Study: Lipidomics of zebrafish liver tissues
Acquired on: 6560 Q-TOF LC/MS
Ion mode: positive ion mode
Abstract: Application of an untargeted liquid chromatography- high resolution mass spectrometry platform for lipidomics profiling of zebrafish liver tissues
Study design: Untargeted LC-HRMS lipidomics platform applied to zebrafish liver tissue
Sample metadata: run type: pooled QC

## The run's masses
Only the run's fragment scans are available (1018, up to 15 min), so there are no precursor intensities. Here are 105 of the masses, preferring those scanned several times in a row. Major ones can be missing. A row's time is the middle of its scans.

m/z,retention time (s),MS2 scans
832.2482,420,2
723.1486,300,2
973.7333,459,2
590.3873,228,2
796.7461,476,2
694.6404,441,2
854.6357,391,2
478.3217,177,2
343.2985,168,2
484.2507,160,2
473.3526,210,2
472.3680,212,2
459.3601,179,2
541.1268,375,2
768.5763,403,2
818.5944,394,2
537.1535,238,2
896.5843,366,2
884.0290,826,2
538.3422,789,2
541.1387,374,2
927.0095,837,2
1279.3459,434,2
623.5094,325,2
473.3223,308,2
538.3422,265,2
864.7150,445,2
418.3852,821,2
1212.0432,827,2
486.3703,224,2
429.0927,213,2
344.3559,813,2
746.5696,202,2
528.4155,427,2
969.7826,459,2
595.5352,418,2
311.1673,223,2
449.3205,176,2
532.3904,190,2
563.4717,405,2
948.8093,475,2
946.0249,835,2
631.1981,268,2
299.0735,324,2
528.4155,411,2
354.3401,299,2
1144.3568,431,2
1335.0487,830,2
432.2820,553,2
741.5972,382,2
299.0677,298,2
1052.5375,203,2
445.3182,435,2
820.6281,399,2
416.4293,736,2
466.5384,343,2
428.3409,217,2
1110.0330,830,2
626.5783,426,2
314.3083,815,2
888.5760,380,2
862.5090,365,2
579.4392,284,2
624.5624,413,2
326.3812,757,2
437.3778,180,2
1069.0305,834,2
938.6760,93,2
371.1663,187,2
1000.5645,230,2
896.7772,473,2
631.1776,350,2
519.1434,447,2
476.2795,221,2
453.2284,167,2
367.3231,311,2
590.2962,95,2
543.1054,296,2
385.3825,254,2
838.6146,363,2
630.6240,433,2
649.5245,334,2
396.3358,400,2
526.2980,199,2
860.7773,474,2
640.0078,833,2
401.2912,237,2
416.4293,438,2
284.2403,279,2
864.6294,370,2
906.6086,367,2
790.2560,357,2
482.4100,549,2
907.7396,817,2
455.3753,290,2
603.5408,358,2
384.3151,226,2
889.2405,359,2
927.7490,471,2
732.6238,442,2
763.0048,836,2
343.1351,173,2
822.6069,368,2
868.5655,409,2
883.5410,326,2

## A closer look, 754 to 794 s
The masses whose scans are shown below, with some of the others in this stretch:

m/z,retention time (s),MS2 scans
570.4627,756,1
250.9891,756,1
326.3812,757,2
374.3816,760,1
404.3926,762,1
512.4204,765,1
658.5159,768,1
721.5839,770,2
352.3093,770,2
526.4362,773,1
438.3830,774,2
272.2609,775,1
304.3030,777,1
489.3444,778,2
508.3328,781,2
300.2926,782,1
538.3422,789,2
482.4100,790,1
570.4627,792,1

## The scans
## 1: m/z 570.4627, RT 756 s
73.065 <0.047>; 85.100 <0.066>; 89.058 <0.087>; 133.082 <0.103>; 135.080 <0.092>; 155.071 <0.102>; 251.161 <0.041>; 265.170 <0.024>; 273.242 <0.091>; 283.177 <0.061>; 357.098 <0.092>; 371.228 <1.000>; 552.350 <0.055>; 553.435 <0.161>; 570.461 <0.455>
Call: Likely formula C29H60O9 ([M+NH4]+, ion C29H64NO9+). Confidence 0.90.
Structure candidates for C29H60O9 [M+NH4]+, most likely first: CCCCCCCCCCCC(C)OCCOCCOCCOCCOCCOCCOCCOCCO 23%; CCCCCCCCCCCCCOCCOCCOCCOCCOCCOCCOCCOCCO 6%; CCCCCCC(CCCCCC)OCCOCCOCCOCCOCCOCCOCCOCCO (in silico) 3%; not listed 68%
Fragment ions: 73.065: C4H9O+; 85.100: C6H13+; 135.080: C9H11O+; 155.071: C8H11O3+; 273.242: C16H33O3+; 371.228: C16H35O9+; 570.461: C29H64NO9+ (precursor)

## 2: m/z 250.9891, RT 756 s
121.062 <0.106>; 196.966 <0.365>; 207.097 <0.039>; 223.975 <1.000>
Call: Reads as inorganic or metal-containing ion. This scan alone may not settle the call. Confidence 0.74.

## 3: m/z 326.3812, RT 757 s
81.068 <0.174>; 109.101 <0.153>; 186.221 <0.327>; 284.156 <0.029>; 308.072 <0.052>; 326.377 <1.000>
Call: [M]+ of C22H48N; a weak lead is Didecyl-dimethylammonium, CCCCCCCCCC[N+](C)(C)CCCCCCCCCC or something close to it.

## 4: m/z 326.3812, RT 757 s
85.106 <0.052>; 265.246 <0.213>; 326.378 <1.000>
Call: The ion is C22H48N+. This scan alone may not settle the call.

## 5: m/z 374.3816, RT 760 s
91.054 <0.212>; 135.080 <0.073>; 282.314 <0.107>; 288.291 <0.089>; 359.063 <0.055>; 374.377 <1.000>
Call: Likely formula C26H48N ([M]+, ion C26H48N+). Confidence 0.72. Class: Benzene and substituted derivatives.
Structure candidates, most likely first: benzyl-heptadecyl-dimethylazanium, CCCCCCCCCCCCCCCCC[N+](C)(C)Cc1ccccc1 as [M]+ 34%; N-benzylnonadecan-2-amine, CCCCCCCCCCCCCCCCCC(C)NCc1ccccc1 as [M+H]+ 5%; N-benzylnonadecan-1-amine, CCCCCCCCCCCCCCCCCCCNCc1ccccc1 as [M+H]+ (in silico) 4%; benzyl-dimethyl-(2-methylhexadecyl)azanium, CCCCCCCCCCCCCCC(C)C[N+](C)(C)Cc1ccccc1 as [M]+ 3%; not listed 54%
Fragment ions: 91.054: C7H7+; 282.314: C19H40N+ (loss of C7H8); 374.377: C26H48N+ (precursor)

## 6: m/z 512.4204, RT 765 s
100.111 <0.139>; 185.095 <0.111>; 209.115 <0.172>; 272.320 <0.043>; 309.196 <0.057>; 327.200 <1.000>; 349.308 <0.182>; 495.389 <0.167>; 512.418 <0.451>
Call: Ion formula probably C26H58NO8+. Confidence 0.54.
Structure candidates for C26H54O8 [M+NH4]+, most likely first: Dodecylheptaglycol, CCCCCCCCCCCCOCCOCCOCCOCCOCCOCCOCCO 39%; not listed 61%
Fragment ions: 185.095: C13H13O+; 327.200: C14H31O8+; 349.308: C23H41O2+; 495.389: C26H55O8+ (loss of NH3); 512.418: C26H58NO8+ (precursor)

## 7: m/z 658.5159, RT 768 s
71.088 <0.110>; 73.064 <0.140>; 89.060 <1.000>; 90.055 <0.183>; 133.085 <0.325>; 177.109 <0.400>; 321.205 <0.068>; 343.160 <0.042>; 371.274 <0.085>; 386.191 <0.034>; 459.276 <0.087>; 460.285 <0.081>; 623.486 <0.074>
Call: Likely formula C33H68O11 ([M+NH4]+, ion C33H72NO11+). Confidence 0.75. Class: Organooxygen compounds.
Structure candidates for C33H68O11 [M+NH4]+, most likely first: C13-Alcohol-10-ethoxylate, CCCCCCCCCCCCCOCCOCCOCCOCCOCCOCCOCCOCCOCCOCCO 11%; CCCCCCCCCCCC(C)OCCOCCOCCOCCOCCOCCOCCOCCOCCOCCO 11%; CC(C)CCCCCCCCCCOCCOCCOCCOCCOCCOCCOCCOCCOCCOCCO 5%; not listed 73%
Fragment ions: 73.064: C4H9O+; 89.060: C4H9O2+; 133.085: C6H13O3+; 321.205: C19H29O4+; 343.160: C13H27O10+

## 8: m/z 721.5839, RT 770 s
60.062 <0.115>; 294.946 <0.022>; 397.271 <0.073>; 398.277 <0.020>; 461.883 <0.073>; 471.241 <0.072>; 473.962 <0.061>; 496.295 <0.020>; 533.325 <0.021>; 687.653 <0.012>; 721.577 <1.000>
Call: Ion formula probably C42H82NaO5S+. This ion alone may not settle the call.

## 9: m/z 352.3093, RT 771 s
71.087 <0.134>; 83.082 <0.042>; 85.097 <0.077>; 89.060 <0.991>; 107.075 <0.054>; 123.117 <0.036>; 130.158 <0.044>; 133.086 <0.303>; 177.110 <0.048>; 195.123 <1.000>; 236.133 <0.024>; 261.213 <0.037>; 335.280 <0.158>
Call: [M+NH4]+ of C18H38O5; a weak lead is 2-[2-[2-(2-decoxyethoxy)ethoxy]ethoxy]ethanol, CCCCCCCCCCOCCOCCOCCOCCO or something close to it. Confidence 0.53. Class: Organooxygen compounds. This scan alone may not settle the call.
Fragment ions: 195.123: C8H19O5+; 335.280: C18H39O5+ (loss of NH3)

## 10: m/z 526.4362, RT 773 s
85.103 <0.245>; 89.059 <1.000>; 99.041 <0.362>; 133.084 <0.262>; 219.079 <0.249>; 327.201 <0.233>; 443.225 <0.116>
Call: Likely formula C27H56O8 ([M+NH4]+, ion C27H60NO8+). Confidence 0.92. Class: Organooxygen compounds.
Fragment ions: 327.201: C14H31O8+

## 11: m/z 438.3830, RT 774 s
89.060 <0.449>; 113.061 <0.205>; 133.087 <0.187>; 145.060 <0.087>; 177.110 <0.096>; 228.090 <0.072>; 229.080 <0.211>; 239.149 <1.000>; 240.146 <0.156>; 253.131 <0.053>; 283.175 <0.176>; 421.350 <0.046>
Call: Ion formula probably C23H52NO6+. This scan alone may not settle the call. Confidence 0.73.
Structure candidates for C23H48O6 [M+NH4]+, most likely first: 2-[2-[2-[2-(2-tridecoxyethoxy)ethoxy]ethoxy]ethoxy]ethanol, CCCCCCCCCCCCCOCCOCCOCCOCCOCCO 10%; CCCCCCCCCCCC(C)OCCOCCOCCOCCOCCO (in silico) 7%; not listed 83%
Fragment ions: 239.149: C10H23O6+; 421.350: C23H49O6+ (loss of NH3)

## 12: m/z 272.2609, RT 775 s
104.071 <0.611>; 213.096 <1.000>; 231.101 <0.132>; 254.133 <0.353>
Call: Likely formula C16H33NO2 ([M+H]+, ion C16H34NO2+).

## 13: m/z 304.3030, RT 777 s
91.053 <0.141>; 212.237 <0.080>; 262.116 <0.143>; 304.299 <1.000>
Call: Ion formula probably C21H38N+. Confidence 0.90. Class: Benzene and substituted derivatives.
Fragment ions: 91.053: C7H7+; 212.237: C14H30N+ (loss of C7H8); 304.299: C21H38N+ (precursor)

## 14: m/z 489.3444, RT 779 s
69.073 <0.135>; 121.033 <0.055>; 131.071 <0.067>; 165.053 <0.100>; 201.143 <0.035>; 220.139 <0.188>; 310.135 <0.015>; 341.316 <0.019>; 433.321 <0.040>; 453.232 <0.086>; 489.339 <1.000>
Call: Ion formula probably C24H50NaO8+. This ion alone may not settle the call.

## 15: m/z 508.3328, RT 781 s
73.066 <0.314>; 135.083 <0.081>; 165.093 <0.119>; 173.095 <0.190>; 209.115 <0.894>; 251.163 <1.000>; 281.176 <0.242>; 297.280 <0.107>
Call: Likely formula C28H42O7 ([M+NH4]+, ion C28H46NO7+). Confidence 0.98. Class: Benzene and substituted derivatives.
Structure candidates for C28H42O7 [M+NH4]+, most likely first: COCC(C)OCC(O)COc1ccc(C(C)(C)c2ccc(OCC(O)COC(C)C)cc2)cc1 (in silico) 16%; not listed 84%
Fragment ions: 73.066: C4H9O+; 173.095: C12H13O+; 251.163: C15H23O3+; 297.280: C19H37O2+

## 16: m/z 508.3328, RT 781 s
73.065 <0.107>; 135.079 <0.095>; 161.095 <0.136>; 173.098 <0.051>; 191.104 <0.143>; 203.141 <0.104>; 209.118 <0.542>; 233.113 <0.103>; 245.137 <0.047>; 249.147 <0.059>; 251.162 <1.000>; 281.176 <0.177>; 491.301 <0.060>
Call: Likely formula C28H42O7 ([M+NH4]+, ion C28H46NO7+). Confidence 0.95. Class: Benzene and substituted derivatives.
Structure candidates for C28H42O7 [M+NH4]+, most likely first: COCC(C)OCC(O)COc1ccc(C(C)(C)c2ccc(OCC(O)COC(C)C)cc2)cc1 (in silico) 16%; not listed 84%
Fragment ions: 73.065: C4H9O+; 135.079: C9H11O+; 161.095: C11H13O+; 209.118: C12H17O3+; 245.137: C12H21O5+; 249.147: C15H21O3+; 251.162: C15H23O3+; 281.176: C16H25O4+; 491.301: C28H43O7+ (loss of NH3)

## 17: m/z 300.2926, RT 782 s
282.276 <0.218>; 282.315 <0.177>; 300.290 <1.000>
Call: Ion formula probably C18H38NO2+. This scan alone may not settle the call.

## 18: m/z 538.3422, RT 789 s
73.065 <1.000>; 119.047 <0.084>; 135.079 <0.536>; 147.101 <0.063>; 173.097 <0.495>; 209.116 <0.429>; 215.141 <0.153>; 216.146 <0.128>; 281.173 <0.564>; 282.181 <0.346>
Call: Likely formula C29H44O8 ([M+NH4]+, ion C29H48NO8+). Confidence 0.95. Class: Benzene and substituted derivatives.
Structure candidates for C29H44O8 [M+NH4]+, most likely first: COCC(C)OCC(O)COc1ccc(C(C)(C)c2ccc(OCC(O)COC(C)COC)cc2)cc1 (in silico) 19%; not listed 81%
Fragment ions: 73.065: C4H9O+; 135.079: C9H11O+; 147.101: C7H15O3+; 173.097: C12H13O+; 209.116: C12H17O3+; 215.141: C15H19O+; 281.173: C16H25O4+; 282.181: C16H26O4+•

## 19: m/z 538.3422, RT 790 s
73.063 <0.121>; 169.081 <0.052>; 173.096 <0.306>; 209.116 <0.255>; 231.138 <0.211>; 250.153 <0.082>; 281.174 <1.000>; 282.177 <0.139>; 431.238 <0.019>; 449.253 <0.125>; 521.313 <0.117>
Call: Likely formula C29H44O8 ([M+NH4]+, ion C29H48NO8+). Confidence 0.94. Class: Benzene and substituted derivatives.
Structure candidates for C29H44O8 [M+NH4]+, most likely first: COCC(C)OCC(O)COc1ccc(C(C)(C)c2ccc(OCC(O)COC(C)COC)cc2)cc1 (in silico) 20%; not listed 80%
Fragment ions: 173.096: C12H13O+; 209.116: C12H17O3+; 231.138: C15H19O2+; 281.174: C16H25O4+; 449.253: C25H37O7+ (loss of C4H11NO); 521.313: C29H45O8+ (loss of NH3)

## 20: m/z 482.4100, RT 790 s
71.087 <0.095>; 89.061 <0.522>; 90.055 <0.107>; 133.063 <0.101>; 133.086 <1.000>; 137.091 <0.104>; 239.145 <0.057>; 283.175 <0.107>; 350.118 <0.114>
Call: Likely formula C25H52O7 ([M+NH4]+, ion C25H56NO7+). Confidence 0.92. Class: Organooxygen compounds. This scan alone may not settle the call.
Fragment ions: 283.175: C12H27O7+

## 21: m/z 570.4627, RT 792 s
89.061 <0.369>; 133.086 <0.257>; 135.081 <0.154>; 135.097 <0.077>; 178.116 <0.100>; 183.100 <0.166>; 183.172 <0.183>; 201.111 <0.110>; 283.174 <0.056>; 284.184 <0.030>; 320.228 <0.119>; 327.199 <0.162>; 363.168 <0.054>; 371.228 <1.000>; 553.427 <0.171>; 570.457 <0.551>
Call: Likely formula C29H60O9 ([M+NH4]+, ion C29H64NO9+). Confidence 0.89.
Structure candidates for C29H60O9 [M+NH4]+, most likely first: CCCCCCCCCCCC(C)OCCOCCOCCOCCOCCOCCOCCOCCO 23%; CCCCCCCCCCCCCOCCOCCOCCOCCOCCOCCOCCOCCO 6%; CCCCCCC(CCCCCC)OCCOCCOCCOCCOCCOCCOCCOCCO (in silico) 3%; not listed 68%
Fragment ions: 89.061: C4H9O2+; 133.086: C6H13O3+; 135.081: C9H11O+; 183.100: C10H15O3+; 201.111: C10H17O4+; 283.174: C12H27O7+; 327.199: C14H31O8+; 371.228: C16H35O9+; 553.427: C29H61O9+ (loss of NH3); 570.457: C29H64NO9+ (precursor)

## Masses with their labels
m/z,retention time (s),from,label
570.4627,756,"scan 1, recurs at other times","probably C29H60O9 [M+NH4]+ (perhaps background, or a peak's tail)"
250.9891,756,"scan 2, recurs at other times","probably an inorganic or metal-containing ion (perhaps background, or a peak's tail)"
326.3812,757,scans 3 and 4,"tentatively Didecyl-dimethylammonium or an isomer, C22H48N [M]+, usually a lab contaminant"
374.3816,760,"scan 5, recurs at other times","probably C26H48N [M]+ (perhaps background, or a peak's tail)"
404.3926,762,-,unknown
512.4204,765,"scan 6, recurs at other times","tentatively C26H58NO8+ (perhaps background, or a peak's tail)"
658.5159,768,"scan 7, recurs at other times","probably C33H68O11 [M+NH4]+ (perhaps background, or a peak's tail)"
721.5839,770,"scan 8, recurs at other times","tentatively C42H82NaO5S+ (perhaps background, or a peak's tail)"
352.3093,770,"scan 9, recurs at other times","tentatively 2-[2-[2-(2-decoxyethoxy)ethoxy]ethoxy]ethanol or an isomer, C18H38O5 [M+NH4]+, usually a lab contaminant (perhaps background, or a peak's tail)"
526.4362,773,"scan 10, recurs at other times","probably C27H56O8 [M+NH4]+ (perhaps background, or a peak's tail)"
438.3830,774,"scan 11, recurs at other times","tentatively C23H52NO6+ (perhaps background, or a peak's tail)"
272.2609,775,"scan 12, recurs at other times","probably C16H33NO2 [M+H]+ (perhaps background, or a peak's tail)"
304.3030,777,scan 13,tentatively C21H38N+
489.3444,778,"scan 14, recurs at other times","tentatively C24H50NaO8+ (perhaps background, or a peak's tail)"
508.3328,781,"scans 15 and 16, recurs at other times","probably C28H42O7 [M+NH4]+ (perhaps background, or a peak's tail)"
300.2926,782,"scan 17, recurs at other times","tentatively C18H38NO2+ (perhaps background, or a peak's tail)"
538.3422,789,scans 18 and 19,probably C29H44O8 [M+NH4]+
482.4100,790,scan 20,probably C25H52O7 [M+NH4]+
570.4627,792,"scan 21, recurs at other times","probably C29H60O9 [M+NH4]+ (perhaps background, or a peak's tail)"